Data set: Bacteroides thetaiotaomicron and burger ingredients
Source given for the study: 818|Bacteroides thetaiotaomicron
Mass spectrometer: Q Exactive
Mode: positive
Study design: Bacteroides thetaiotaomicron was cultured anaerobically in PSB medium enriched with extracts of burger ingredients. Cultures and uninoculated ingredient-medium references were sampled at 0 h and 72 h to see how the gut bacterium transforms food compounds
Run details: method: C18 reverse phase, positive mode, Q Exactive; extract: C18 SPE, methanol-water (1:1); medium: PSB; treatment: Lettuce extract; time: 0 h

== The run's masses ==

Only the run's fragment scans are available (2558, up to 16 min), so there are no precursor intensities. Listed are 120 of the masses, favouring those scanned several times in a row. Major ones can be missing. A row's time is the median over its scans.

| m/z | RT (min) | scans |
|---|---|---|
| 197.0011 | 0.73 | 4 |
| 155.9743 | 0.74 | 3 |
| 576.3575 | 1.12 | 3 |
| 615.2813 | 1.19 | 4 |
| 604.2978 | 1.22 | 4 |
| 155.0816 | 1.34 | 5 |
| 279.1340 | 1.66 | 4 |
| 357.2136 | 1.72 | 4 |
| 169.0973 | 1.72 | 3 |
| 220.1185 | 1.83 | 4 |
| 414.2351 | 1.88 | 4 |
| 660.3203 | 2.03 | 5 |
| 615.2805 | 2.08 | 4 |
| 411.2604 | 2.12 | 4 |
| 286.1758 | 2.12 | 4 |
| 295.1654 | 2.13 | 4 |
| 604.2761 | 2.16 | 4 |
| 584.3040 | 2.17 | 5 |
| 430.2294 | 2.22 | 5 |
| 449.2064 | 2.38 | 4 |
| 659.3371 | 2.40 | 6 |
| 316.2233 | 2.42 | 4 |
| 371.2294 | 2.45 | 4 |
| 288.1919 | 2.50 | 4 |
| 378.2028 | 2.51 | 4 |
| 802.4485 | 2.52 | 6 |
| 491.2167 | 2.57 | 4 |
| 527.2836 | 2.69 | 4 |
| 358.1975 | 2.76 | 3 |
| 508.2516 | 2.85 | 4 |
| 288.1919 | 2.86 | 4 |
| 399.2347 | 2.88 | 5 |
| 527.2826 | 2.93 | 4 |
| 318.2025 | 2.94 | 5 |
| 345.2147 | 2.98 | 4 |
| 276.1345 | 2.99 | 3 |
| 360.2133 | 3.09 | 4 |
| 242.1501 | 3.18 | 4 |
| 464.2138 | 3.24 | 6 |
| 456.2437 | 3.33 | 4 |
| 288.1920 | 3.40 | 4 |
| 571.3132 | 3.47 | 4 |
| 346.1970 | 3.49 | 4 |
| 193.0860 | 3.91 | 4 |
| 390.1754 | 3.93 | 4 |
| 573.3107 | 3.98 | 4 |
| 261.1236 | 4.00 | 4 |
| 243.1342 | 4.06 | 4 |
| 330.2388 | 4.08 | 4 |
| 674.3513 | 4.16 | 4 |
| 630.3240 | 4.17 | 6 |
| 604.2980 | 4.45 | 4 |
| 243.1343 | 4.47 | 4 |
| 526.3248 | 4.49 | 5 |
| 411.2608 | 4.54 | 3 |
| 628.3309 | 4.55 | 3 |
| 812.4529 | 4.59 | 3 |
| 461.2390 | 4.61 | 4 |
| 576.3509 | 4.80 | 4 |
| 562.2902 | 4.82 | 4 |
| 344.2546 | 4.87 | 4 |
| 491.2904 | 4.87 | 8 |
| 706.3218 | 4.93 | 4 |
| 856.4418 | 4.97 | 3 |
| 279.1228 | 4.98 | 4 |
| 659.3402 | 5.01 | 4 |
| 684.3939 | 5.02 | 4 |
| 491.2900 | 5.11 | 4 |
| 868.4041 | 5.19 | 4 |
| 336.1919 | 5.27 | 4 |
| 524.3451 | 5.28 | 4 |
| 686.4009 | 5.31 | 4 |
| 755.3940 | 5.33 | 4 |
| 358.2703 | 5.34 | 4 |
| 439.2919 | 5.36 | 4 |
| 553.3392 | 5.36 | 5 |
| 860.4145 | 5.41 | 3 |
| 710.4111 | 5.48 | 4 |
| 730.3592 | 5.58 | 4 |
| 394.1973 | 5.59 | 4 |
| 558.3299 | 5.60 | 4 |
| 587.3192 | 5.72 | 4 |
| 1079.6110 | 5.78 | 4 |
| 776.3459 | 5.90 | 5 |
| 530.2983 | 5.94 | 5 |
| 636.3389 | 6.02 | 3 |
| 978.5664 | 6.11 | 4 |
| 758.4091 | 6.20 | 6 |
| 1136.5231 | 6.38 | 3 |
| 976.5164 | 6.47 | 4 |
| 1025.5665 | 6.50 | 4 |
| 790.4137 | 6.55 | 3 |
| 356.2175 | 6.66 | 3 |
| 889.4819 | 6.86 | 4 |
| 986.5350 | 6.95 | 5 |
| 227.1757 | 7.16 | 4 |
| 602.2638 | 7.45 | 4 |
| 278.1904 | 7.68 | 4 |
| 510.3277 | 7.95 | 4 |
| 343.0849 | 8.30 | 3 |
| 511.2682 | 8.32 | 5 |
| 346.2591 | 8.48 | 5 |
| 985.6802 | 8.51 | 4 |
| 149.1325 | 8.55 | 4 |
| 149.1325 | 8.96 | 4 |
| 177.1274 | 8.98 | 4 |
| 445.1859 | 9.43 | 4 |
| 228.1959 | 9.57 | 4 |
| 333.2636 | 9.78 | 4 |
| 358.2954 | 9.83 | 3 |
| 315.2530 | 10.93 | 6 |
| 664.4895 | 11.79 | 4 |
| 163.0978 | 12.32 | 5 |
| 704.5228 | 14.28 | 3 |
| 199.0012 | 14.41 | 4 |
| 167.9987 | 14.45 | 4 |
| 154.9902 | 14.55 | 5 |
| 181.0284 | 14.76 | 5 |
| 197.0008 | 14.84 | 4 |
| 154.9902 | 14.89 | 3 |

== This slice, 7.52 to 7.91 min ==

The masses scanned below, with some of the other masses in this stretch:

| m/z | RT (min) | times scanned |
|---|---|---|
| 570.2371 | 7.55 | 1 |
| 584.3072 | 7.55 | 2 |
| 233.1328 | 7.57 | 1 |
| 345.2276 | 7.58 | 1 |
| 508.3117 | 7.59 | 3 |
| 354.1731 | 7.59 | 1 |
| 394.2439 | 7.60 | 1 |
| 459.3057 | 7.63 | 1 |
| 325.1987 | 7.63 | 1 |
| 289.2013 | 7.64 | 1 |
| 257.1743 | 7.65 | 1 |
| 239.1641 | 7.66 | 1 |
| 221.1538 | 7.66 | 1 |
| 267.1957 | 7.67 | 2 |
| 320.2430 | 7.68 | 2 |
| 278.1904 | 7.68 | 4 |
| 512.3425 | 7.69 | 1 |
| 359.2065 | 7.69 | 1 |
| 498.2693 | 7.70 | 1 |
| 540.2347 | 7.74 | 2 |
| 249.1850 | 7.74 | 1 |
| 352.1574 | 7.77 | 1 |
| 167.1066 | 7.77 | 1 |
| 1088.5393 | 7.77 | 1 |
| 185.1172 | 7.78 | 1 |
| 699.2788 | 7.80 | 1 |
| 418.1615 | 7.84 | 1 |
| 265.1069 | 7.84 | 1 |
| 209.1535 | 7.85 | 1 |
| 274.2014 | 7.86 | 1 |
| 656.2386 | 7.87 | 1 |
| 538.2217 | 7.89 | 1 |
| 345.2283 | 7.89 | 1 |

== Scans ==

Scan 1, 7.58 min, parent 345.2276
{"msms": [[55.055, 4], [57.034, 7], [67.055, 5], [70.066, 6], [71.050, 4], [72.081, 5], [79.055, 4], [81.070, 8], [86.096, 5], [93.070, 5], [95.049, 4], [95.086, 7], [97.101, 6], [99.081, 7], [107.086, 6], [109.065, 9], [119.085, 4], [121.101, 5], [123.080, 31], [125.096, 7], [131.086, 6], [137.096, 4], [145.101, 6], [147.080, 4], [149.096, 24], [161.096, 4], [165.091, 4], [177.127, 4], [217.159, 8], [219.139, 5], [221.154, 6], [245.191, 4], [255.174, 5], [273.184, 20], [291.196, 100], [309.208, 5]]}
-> Likely formula C18H32O6 ([M+H]+, ion C18H33O6+). (p = 0.95).
Assigned peaks: 57.034 = C3H5O+ | 67.055 = C5H7+ | 71.050 = C4H7O+ | 79.055 = C6H7+ | 81.070 = C6H9+ | 93.070 = C7H9+ | 95.049 = C6H7O+ | 95.086 = C7H11+ | 97.101 = C7H13+ | 99.081 = C6H11O+ | 107.086 = C8H11+ | 109.065 = C7H9O+ | 121.101 = C9H13+ | 123.080 = C8H11O+ | 125.096 = C8H13O+ | 131.086 = C10H11+ | 145.101 = C11H13+ | 149.096 = C10H13O+ | 161.096 = C11H13O+ | 177.127 = C12H17O+ | 217.159 = C15H21O+ | 255.174 = C18H23O+ | 273.184 = C18H25O2+ | 291.196 = C18H27O3+
Structure candidates for C18H32O6 [M+H]+, most likely first: delta14-9-PhytoF, CCC(O)C=CC(O)C1CC(O)C(CCCCCCCC(=O)O)O1 0.10 | delta14-10-PhytoF, CCC(O)C=CC1OC(C(O)CCCCCCCC(=O)O)CC1O 0.05 | FA 18:2+4O, CCC(O)C1CC(O)C(C=CC(O)CCCCCCCC(=O)O)O1 0.05 | something else 0.80

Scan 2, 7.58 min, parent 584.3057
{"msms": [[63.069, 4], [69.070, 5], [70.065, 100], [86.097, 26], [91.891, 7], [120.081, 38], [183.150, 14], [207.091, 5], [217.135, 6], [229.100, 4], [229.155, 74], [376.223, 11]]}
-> Likely formula C30H41N5O7 ([M+H]+, ion C30H42N5O7+). (p = 0.97).
Assigned peaks: 69.070 = C5H9+ | 70.065 = C4H8N+ | 86.097 = C5H12N+ | 120.081 = C8H10N+ | 183.150 = C10H19N2O+ | 229.155 = C11H21N2O3+ | 376.223 = C20H30N3O4+
Structure candidates for C30H41N5O7 [M+H]+, most likely first: CCC(C)C(NC(=O)C1CCCN1C(=O)C(Cc1ccccc1)NC(=O)C1CCCN1C(=O)C1CCC(=O)N1)C(=O)O (in silico) 0.11 | CC(C)CC(NC(=O)C1CCCN1C(=O)C(Cc1ccccc1)NC(=O)C1CCCN1C(=O)C1CCC(=O)N1)C(=O)O (in silico) 0.03 | something else 0.86

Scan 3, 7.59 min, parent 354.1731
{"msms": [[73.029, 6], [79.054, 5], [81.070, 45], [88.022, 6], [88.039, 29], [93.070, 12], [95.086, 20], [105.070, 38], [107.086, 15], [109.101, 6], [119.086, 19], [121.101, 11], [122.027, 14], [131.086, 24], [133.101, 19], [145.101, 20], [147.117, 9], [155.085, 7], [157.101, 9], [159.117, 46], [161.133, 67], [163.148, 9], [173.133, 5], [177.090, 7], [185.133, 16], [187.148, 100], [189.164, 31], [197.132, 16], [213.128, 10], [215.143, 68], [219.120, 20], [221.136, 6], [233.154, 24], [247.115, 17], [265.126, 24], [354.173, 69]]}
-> Likely formula C18H27NO4S ([M+H]+, ion C18H28NO4S+). (p = 0.94).
Assigned peaks: 73.029 = C3H5O2+ | 79.054 = C6H7+ | 81.070 = C6H9+ | 88.022 = C3H6NS+ | 88.039 = C3H6NO2+ | 93.070 = C7H9+ | 95.086 = C7H11+ | 105.070 = C8H9+ | 107.086 = C8H11+ | 109.101 = C8H13+ | 119.086 = C9H11+ | 121.101 = C9H13+ | 122.027 = C3H8NO2S+ | 131.086 = C10H11+ | 133.101 = C10H13+ | 145.101 = C11H13+ | 147.117 = C11H15+ | 155.085 = C12H11+ | 157.101 = C12H13+ | 159.117 = C12H15+ | 161.133 = C12H17+ | 163.148 = C12H19+ | 173.133 = C13H17+ | 177.090 = C11H13O2+ | 185.133 = C14H17+ | 187.148 = C14H19+ | 189.164 = C14H21+ | 197.132 = C15H17+ | 213.128 = C15H17O+ | 215.143 = C15H19O+ | 219.120 = C14H19S+ | 233.154 = C15H21O2+ | 247.115 = C15H19OS+ | 265.126 = C15H21O2S+ | 354.173 = C18H28NO4S+ precursor

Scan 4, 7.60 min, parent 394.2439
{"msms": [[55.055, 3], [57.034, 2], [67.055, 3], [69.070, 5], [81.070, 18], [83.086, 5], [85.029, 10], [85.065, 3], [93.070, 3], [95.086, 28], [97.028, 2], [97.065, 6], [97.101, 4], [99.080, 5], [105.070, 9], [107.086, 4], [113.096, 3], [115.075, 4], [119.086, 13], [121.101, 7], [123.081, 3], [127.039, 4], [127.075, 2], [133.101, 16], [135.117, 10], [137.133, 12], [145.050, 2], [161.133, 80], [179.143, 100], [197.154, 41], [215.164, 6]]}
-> Likely formula C18H32O8 ([M+NH4]+, ion C18H36NO8+). (p = 0.99).
Assigned peaks: 69.070 = C5H9+ | 81.070 = C6H9+ | 83.086 = C6H11+ | 85.029 = C4H5O2+ | 95.086 = C7H11+ | 97.065 = C6H9O+ | 97.101 = C7H13+ | 99.080 = C6H11O+ | 105.070 = C8H9+ | 119.086 = C9H11+ | 121.101 = C9H13+ | 133.101 = C10H13+ | 135.117 = C10H15+ | 137.133 = C10H17+ | 161.133 = C12H17+ | 179.143 = C12H19O+ | 197.154 = C12H21O2+ | 215.164 = C12H23O3+

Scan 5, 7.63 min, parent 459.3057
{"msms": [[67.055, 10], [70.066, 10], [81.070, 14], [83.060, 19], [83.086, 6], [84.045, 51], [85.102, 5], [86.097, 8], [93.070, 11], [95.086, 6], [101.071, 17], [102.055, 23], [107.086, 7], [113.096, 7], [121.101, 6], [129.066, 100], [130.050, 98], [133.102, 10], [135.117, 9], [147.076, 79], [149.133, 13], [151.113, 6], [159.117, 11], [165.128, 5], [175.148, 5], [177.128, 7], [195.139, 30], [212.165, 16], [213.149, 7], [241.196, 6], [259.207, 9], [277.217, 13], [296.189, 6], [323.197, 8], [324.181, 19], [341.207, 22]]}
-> Likely formula C23H42N2O7 ([M+H]+, ion C23H43N2O7+). (p = 0.94). Likely class: Carboxylic acids and derivatives.
Assigned peaks: 67.055 = C5H7+ | 70.066 = C4H8N+ | 81.070 = C6H9+ | 83.060 = C4H7N2+ | 83.086 = C6H11+ | 84.045 = C4H6NO+ | 85.102 = C6H13+ | 86.097 = C5H12N+ | 93.070 = C7H9+ | 95.086 = C7H11+ | 101.071 = C4H9N2O+ | 102.055 = C4H8NO2+ | 107.086 = C8H11+ | 113.096 = C7H13O+ | 121.101 = C9H13+ | 129.066 = C5H9N2O2+ | 130.050 = C5H8NO3+ | 133.102 = C10H13+ | 135.117 = C10H15+ | 147.076 = C5H11N2O3+ | 149.133 = C11H17+ | 151.113 = C10H15O+ | 159.117 = C12H15+ | 165.128 = C11H17O+ | 175.148 = C13H19+ | 177.128 = C12H17O+ | 195.139 = C12H19O2+ | 212.165 = C12H22NO2+ | 213.149 = C12H21O3+ | 277.217 = C18H29O2+ | 341.207 = C17H29N2O5+

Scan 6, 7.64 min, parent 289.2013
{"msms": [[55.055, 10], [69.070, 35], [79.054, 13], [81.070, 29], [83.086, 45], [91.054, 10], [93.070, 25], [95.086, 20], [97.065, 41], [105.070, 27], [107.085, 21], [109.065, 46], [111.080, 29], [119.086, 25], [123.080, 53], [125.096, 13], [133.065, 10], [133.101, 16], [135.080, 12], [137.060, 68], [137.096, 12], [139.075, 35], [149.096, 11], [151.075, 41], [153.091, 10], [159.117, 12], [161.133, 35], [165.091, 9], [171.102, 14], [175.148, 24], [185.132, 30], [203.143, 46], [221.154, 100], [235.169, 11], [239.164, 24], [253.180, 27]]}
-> Tentative composition C15H29O5+. Another ion of the same compound would help confirm this. (p = 0.84).
Assigned peaks: 55.055 = C4H7+ | 69.070 = C5H9+ | 79.054 = C6H7+ | 81.070 = C6H9+ | 83.086 = C6H11+ | 91.054 = C7H7+ | 93.070 = C7H9+ | 95.086 = C7H11+ | 97.065 = C6H9O+ | 105.070 = C8H9+ | 107.085 = C8H11+ | 109.065 = C7H9O+ | 111.080 = C7H11O+ | 119.086 = C9H11+ | 123.080 = C8H11O+ | 125.096 = C8H13O+ | 133.065 = C9H9O+ | 133.101 = C10H13+ | 135.080 = C9H11O+ | 137.060 = C8H9O2+ | 137.096 = C9H13O+ | 139.075 = C8H11O2+ | 149.096 = C10H13O+ | 151.075 = C9H11O2+ | 153.091 = C9H13O2+ | 159.117 = C12H15+ | 161.133 = C12H17+ | 171.102 = C9H15O3+ | 175.148 = C13H19+ | 185.132 = C14H17+ | 203.143 = C14H19O+ | 221.154 = C14H21O2+ | 235.169 = C15H23O2+ | 239.164 = C14H23O3+ | 253.180 = C15H25O3+

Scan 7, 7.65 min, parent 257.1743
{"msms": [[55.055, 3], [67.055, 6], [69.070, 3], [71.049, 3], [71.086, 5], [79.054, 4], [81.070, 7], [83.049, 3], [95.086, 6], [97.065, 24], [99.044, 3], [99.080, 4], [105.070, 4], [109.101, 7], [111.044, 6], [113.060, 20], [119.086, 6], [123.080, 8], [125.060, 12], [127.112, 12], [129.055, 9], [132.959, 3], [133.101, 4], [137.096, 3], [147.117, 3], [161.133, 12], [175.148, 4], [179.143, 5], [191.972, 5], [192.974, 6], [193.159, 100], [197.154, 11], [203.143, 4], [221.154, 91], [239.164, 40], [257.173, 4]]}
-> Ion formula C14H25O4+; adduct and structure open. (p = 1.00).
Assigned peaks: 67.055 = C5H7+ | 71.086 = C5H11+ | 81.070 = C6H9+ | 95.086 = C7H11+ | 97.065 = C6H9O+ | 99.080 = C6H11O+ | 105.070 = C8H9+ | 109.101 = C8H13+ | 111.044 = C6H7O2+ | 113.060 = C6H9O2+ | 119.086 = C9H11+ | 123.080 = C8H11O+ | 125.060 = C7H9O2+ | 127.112 = C8H15O+ | 129.055 = C6H9O3+ | 161.133 = C12H17+ | 175.148 = C13H19+ | 179.143 = C12H19O+ | 193.159 = C13H21O+ | 197.154 = C12H21O2+ | 203.143 = C14H19O+ | 221.154 = C14H21O2+ | 239.164 = C14H23O3+ | 257.173 = C14H25O4+ precursor

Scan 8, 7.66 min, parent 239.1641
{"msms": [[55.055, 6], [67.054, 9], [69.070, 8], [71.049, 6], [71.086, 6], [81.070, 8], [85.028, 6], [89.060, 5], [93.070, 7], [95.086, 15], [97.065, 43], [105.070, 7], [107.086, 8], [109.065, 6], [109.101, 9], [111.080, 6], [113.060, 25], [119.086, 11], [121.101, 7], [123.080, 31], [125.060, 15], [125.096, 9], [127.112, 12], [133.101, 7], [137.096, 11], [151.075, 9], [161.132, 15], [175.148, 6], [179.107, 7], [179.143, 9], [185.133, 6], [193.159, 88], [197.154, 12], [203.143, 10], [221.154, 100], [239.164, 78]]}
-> Ion formula C14H23O3+; adduct and structure open. (p = 1.00).
Assigned peaks: 55.055 = C4H7+ | 67.054 = C5H7+ | 69.070 = C5H9+ | 71.049 = C4H7O+ | 71.086 = C5H11+ | 81.070 = C6H9+ | 85.028 = C4H5O2+ | 93.070 = C7H9+ | 95.086 = C7H11+ | 97.065 = C6H9O+ | 105.070 = C8H9+ | 107.086 = C8H11+ | 109.065 = C7H9O+ | 109.101 = C8H13+ | 111.080 = C7H11O+ | 113.060 = C6H9O2+ | 119.086 = C9H11+ | 121.101 = C9H13+ | 123.080 = C8H11O+ | 125.060 = C7H9O2+ | 125.096 = C8H13O+ | 127.112 = C8H15O+ | 133.101 = C10H13+ | 137.096 = C9H13O+ | 151.075 = C9H11O2+ | 161.132 = C12H17+ | 175.148 = C13H19+ | 179.107 = C11H15O2+ | 179.143 = C12H19O+ | 185.133 = C14H17+ | 193.159 = C13H21O+ | 197.154 = C12H21O2+ | 203.143 = C14H19O+ | 221.154 = C14H21O2+ | 239.164 = C14H23O3+ precursor

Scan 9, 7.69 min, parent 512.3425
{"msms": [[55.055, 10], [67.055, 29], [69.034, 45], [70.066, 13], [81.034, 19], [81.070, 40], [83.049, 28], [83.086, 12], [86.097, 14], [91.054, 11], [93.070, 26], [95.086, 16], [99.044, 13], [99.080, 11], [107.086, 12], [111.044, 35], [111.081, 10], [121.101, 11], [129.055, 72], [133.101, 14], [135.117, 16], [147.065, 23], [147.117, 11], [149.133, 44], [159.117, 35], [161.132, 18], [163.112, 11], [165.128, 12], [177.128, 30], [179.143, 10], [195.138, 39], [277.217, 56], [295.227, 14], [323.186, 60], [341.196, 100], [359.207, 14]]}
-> Small ions: 165.128 C11H17O+, 163.112 C11H15O+, 161.132 C12H17+, 159.117 C12H15+, 149.133 C11H17+, 147.117 C11H15+, 135.117 C10H15+, 133.101 C10H13+, 129.055 C6H9O3+, 121.101 C9H13+, 111.081 C7H11O+, 111.044 C6H7O2+, 107.086 C8H11+, 99.080 C6H11O+, 99.044 C5H7O2+, 95.086 C7H11+, 93.070 C7H9+, 91.054 C7H7+, 86.097 C5H12N+, 83.086 C6H11+, 83.049 C5H7O+, 81.070 C6H9+, 81.034 C5H5O+, 70.066 C4H8N+, 69.034 C4H5O+, 67.055 C5H7+, 55.055 C4H7+.

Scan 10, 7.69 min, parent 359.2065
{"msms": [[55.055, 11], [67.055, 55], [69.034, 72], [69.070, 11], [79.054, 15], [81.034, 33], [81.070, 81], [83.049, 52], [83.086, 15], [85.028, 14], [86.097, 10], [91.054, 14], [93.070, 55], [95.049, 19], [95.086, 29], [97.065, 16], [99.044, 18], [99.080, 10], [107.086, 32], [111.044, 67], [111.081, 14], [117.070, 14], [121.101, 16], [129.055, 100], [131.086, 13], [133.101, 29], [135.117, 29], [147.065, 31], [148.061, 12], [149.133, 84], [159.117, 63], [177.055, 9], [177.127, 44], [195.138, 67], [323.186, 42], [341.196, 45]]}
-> Formula only (level 4): ion C18H31O7+; adduct uncertain.
Assigned peaks: 55.055 = C4H7+ | 67.055 = C5H7+ | 69.034 = C4H5O+ | 69.070 = C5H9+ | 79.054 = C6H7+ | 81.034 = C5H5O+ | 81.070 = C6H9+ | 83.049 = C5H7O+ | 83.086 = C6H11+ | 85.028 = C4H5O2+ | 91.054 = C7H7+ | 93.070 = C7H9+ | 95.049 = C6H7O+ | 95.086 = C7H11+ | 97.065 = C6H9O+ | 99.044 = C5H7O2+ | 99.080 = C6H11O+ | 107.086 = C8H11+ | 111.044 = C6H7O2+ | 111.081 = C7H11O+ | 117.070 = C9H9+ | 121.101 = C9H13+ | 129.055 = C6H9O3+ | 131.086 = C10H11+ | 133.101 = C10H13+ | 135.117 = C10H15+ | 147.065 = C6H11O4+ | 149.133 = C11H17+ | 159.117 = C12H15+ | 177.055 = C10H9O3+ | 177.127 = C12H17O+ | 195.138 = C12H19O2+ | 323.186 = C18H27O5+ | 341.196 = C18H29O6+

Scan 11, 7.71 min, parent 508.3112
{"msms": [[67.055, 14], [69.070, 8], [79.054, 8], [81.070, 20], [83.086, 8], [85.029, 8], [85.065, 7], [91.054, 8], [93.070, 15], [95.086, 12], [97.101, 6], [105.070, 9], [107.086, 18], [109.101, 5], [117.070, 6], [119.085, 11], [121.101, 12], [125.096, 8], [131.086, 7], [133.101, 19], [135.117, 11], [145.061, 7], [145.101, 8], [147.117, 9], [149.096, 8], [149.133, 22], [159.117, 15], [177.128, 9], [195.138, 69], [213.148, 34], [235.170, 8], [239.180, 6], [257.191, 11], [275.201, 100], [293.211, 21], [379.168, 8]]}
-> Likely formula C24H42O10 ([M+NH4]+, ion C24H46NO10+). (p = 0.97).
Assigned peaks: 67.055 = C5H7+ | 69.070 = C5H9+ | 79.054 = C6H7+ | 81.070 = C6H9+ | 83.086 = C6H11+ | 85.029 = C4H5O2+ | 85.065 = C5H9O+ | 91.054 = C7H7+ | 93.070 = C7H9+ | 95.086 = C7H11+ | 97.101 = C7H13+ | 105.070 = C8H9+ | 107.086 = C8H11+ | 109.101 = C8H13+ | 117.070 = C9H9+ | 119.085 = C9H11+ | 121.101 = C9H13+ | 125.096 = C8H13O+ | 131.086 = C10H11+ | 133.101 = C10H13+ | 135.117 = C10H15+ | 145.101 = C11H13+ | 147.117 = C11H15+ | 149.096 = C10H13O+ | 149.133 = C11H17+ | 159.117 = C12H15+ | 177.128 = C12H17O+ | 195.138 = C12H19O2+ | 213.148 = C12H21O3+ | 235.170 = C15H23O2+ | 239.180 = C18H23+ | 257.191 = C18H25O+ | 275.201 = C18H27O2+

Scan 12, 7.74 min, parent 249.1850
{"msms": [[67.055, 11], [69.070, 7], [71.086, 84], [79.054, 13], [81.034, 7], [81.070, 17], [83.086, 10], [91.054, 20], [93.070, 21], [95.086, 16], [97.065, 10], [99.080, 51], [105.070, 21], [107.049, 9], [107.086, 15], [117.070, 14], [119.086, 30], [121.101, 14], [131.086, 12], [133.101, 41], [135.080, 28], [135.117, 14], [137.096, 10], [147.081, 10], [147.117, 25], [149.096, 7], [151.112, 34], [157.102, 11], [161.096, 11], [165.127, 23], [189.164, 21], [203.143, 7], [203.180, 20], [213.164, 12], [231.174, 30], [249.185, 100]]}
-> Ion formula C16H25O2+; adduct and structure open. (p = 0.99).
Assigned peaks: 67.055 = C5H7+ | 69.070 = C5H9+ | 71.086 = C5H11+ | 79.054 = C6H7+ | 81.034 = C5H5O+ | 81.070 = C6H9+ | 83.086 = C6H11+ | 91.054 = C7H7+ | 93.070 = C7H9+ | 95.086 = C7H11+ | 97.065 = C6H9O+ | 99.080 = C6H11O+ | 105.070 = C8H9+ | 107.049 = C7H7O+ | 107.086 = C8H11+ | 117.070 = C9H9+ | 119.086 = C9H11+ | 121.101 = C9H13+ | 131.086 = C10H11+ | 133.101 = C10H13+ | 135.080 = C9H11O+ | 135.117 = C10H15+ | 137.096 = C9H13O+ | 147.081 = C10H11O+ | 147.117 = C11H15+ | 149.096 = C10H13O+ | 151.112 = C10H15O+ | 161.096 = C11H13O+ | 165.127 = C11H17O+ | 189.164 = C14H21+ | 203.143 = C14H19O+ | 203.180 = C15H23+ | 213.164 = C16H21+ | 231.174 = C16H23O+ | 249.185 = C16H25O2+ precursor

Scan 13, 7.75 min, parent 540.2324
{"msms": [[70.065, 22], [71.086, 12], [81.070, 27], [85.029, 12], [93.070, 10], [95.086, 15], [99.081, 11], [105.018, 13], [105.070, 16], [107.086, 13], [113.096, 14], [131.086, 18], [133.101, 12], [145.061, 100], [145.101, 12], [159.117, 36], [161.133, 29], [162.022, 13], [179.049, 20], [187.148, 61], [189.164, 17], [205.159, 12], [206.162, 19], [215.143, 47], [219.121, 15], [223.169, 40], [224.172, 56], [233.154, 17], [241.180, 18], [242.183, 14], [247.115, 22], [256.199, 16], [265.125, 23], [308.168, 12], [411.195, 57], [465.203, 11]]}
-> Small ions: 161.133 C12H17+, 159.117 C12H15+, 145.101 C11H13+, 145.061 C5H9N2O3+, 133.101 C10H13+, 131.086 C10H11+, 113.096 C7H13O+, 107.086 C8H11+, 105.070 C8H9+, 105.018 C3H5O4+, 99.081 C6H11O+, 95.086 C7H11+, 93.070 C7H9+, 85.029 C4H5O2+, 81.070 C6H9+, 71.086 C5H11+, 70.065 C4H8N+. Often a marker: 70.065 (proline immonium); isomers are possible.

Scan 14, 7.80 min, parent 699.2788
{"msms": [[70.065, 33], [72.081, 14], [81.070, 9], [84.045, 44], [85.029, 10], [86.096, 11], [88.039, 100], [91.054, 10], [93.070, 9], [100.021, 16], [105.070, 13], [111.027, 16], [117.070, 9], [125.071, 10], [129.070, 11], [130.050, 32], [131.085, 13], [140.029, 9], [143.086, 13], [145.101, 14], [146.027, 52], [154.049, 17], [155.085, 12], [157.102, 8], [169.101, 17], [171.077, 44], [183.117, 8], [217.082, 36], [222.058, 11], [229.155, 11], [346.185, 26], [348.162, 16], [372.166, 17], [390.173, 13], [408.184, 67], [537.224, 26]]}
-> Small ions: 171.077 C7H11N2O3+, 169.101 C13H13+, 157.102 C12H13+, 155.085 C12H11+, 145.101 C11H13+, 143.086 C11H11+, 131.085 C10H11+, 130.050 C5H8NO3+, 129.070 C10H9+, 125.071 C6H9N2O+, 117.070 C9H9+, 105.070 C8H9+, 93.070 C7H9+, 91.054 C7H7+, 88.039 C3H6NO2+, 86.096 C5H12N+, 85.029 C4H5O2+, 84.045 C4H6NO+, 81.070 C6H9+, 72.081 C4H10N+, 70.065 C4H8N+. Often a marker: 84.045 (glutamate or glutamine fragment), 70.065 (proline immonium); isomers are possible.

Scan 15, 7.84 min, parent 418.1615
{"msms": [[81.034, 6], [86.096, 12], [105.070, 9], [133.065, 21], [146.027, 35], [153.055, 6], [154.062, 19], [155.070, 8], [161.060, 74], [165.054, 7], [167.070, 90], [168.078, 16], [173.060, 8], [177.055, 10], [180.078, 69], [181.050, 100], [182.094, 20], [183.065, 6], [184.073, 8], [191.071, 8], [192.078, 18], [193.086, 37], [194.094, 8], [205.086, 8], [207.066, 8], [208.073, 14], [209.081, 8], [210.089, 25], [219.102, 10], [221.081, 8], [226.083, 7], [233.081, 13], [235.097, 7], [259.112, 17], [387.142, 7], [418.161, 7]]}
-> Formula candidates: C20H24N3O7+ 0.47. Small ions: 155.070 C8H11O3+, 153.055 C8H9O3+, 105.070 C8H9+, 86.096 C5H12N+, 81.034 C5H5O+.

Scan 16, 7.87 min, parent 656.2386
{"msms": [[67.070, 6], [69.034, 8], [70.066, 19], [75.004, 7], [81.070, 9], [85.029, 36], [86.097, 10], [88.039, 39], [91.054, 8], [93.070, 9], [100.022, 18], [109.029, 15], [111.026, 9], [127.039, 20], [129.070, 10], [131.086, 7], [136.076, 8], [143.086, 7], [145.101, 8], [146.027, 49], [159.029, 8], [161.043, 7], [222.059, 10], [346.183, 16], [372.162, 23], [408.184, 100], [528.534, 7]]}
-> Small ions: 159.029 C6H7O5+, 145.101 C11H13+, 143.086 C11H11+, 136.076 C8H10NO+, 131.086 C10H11+, 129.070 C10H9+, 127.039 C6H7O3+, 109.029 C6H5O2+, 93.070 C7H9+, 91.054 C7H7+, 88.039 C3H6NO2+, 86.097 C5H12N+, 85.029 C4H5O2+, 81.070 C6H9+, 70.066 C4H8N+, 69.034 C4H5O+. Often a marker: 70.066 (proline immonium); isomers are possible.

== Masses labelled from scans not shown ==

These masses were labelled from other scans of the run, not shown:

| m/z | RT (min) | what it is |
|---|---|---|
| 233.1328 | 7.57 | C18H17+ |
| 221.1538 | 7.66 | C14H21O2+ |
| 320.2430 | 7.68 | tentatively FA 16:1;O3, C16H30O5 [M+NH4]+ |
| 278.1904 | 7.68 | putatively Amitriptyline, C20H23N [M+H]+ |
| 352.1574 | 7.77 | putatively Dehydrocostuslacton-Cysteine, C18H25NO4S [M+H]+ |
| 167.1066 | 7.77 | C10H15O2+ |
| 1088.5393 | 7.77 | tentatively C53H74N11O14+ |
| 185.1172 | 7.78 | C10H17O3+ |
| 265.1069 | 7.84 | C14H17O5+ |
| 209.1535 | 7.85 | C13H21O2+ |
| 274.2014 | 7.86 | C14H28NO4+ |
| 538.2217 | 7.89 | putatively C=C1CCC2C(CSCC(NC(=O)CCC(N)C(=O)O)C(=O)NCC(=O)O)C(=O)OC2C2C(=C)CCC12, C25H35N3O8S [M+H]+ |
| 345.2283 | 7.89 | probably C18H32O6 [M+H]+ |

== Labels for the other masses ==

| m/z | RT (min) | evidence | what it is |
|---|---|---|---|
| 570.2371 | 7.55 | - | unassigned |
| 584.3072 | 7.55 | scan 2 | probably C30H41N5O7 [M+H]+ |
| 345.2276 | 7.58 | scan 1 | probably C18H32O6 [M+H]+ |
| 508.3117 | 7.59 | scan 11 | probably C24H42O10 [M+NH4]+ |
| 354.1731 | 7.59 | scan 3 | probably C18H27NO4S [M+H]+ |
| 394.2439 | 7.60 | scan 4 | probably C18H32O8 [M+NH4]+ |
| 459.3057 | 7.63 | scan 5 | probably C23H42N2O7 [M+H]+ |
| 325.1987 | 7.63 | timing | probably [M+Na]+ of the molecule that gives 320.2430 (tentatively FA 16:1;O3) |
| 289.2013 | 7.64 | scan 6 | tentatively C15H29O5+ |
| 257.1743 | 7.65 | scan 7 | C14H25O4+ |
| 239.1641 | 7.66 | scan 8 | C14H23O3+ |
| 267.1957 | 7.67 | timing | probably [M+H-2H2O]+ of the molecule that gives 320.2430 (tentatively FA 16:1;O3) |
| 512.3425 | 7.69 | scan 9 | unassigned |
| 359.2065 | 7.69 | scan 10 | C18H31O7+ |
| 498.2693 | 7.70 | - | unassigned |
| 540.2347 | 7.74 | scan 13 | unassigned |
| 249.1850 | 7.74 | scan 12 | C16H25O2+ |
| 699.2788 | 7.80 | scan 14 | unassigned |
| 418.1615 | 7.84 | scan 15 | unassigned |
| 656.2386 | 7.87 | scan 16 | unassigned |

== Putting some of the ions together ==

- At 7.68 min, 3 masses probably come from one molecule, tentatively FA 16:1;O3 (C16H30O5): 320.2430 [M+NH4]+, 325.1987 [M+Na]+ and 267.1957 [M+H-2H2O]+.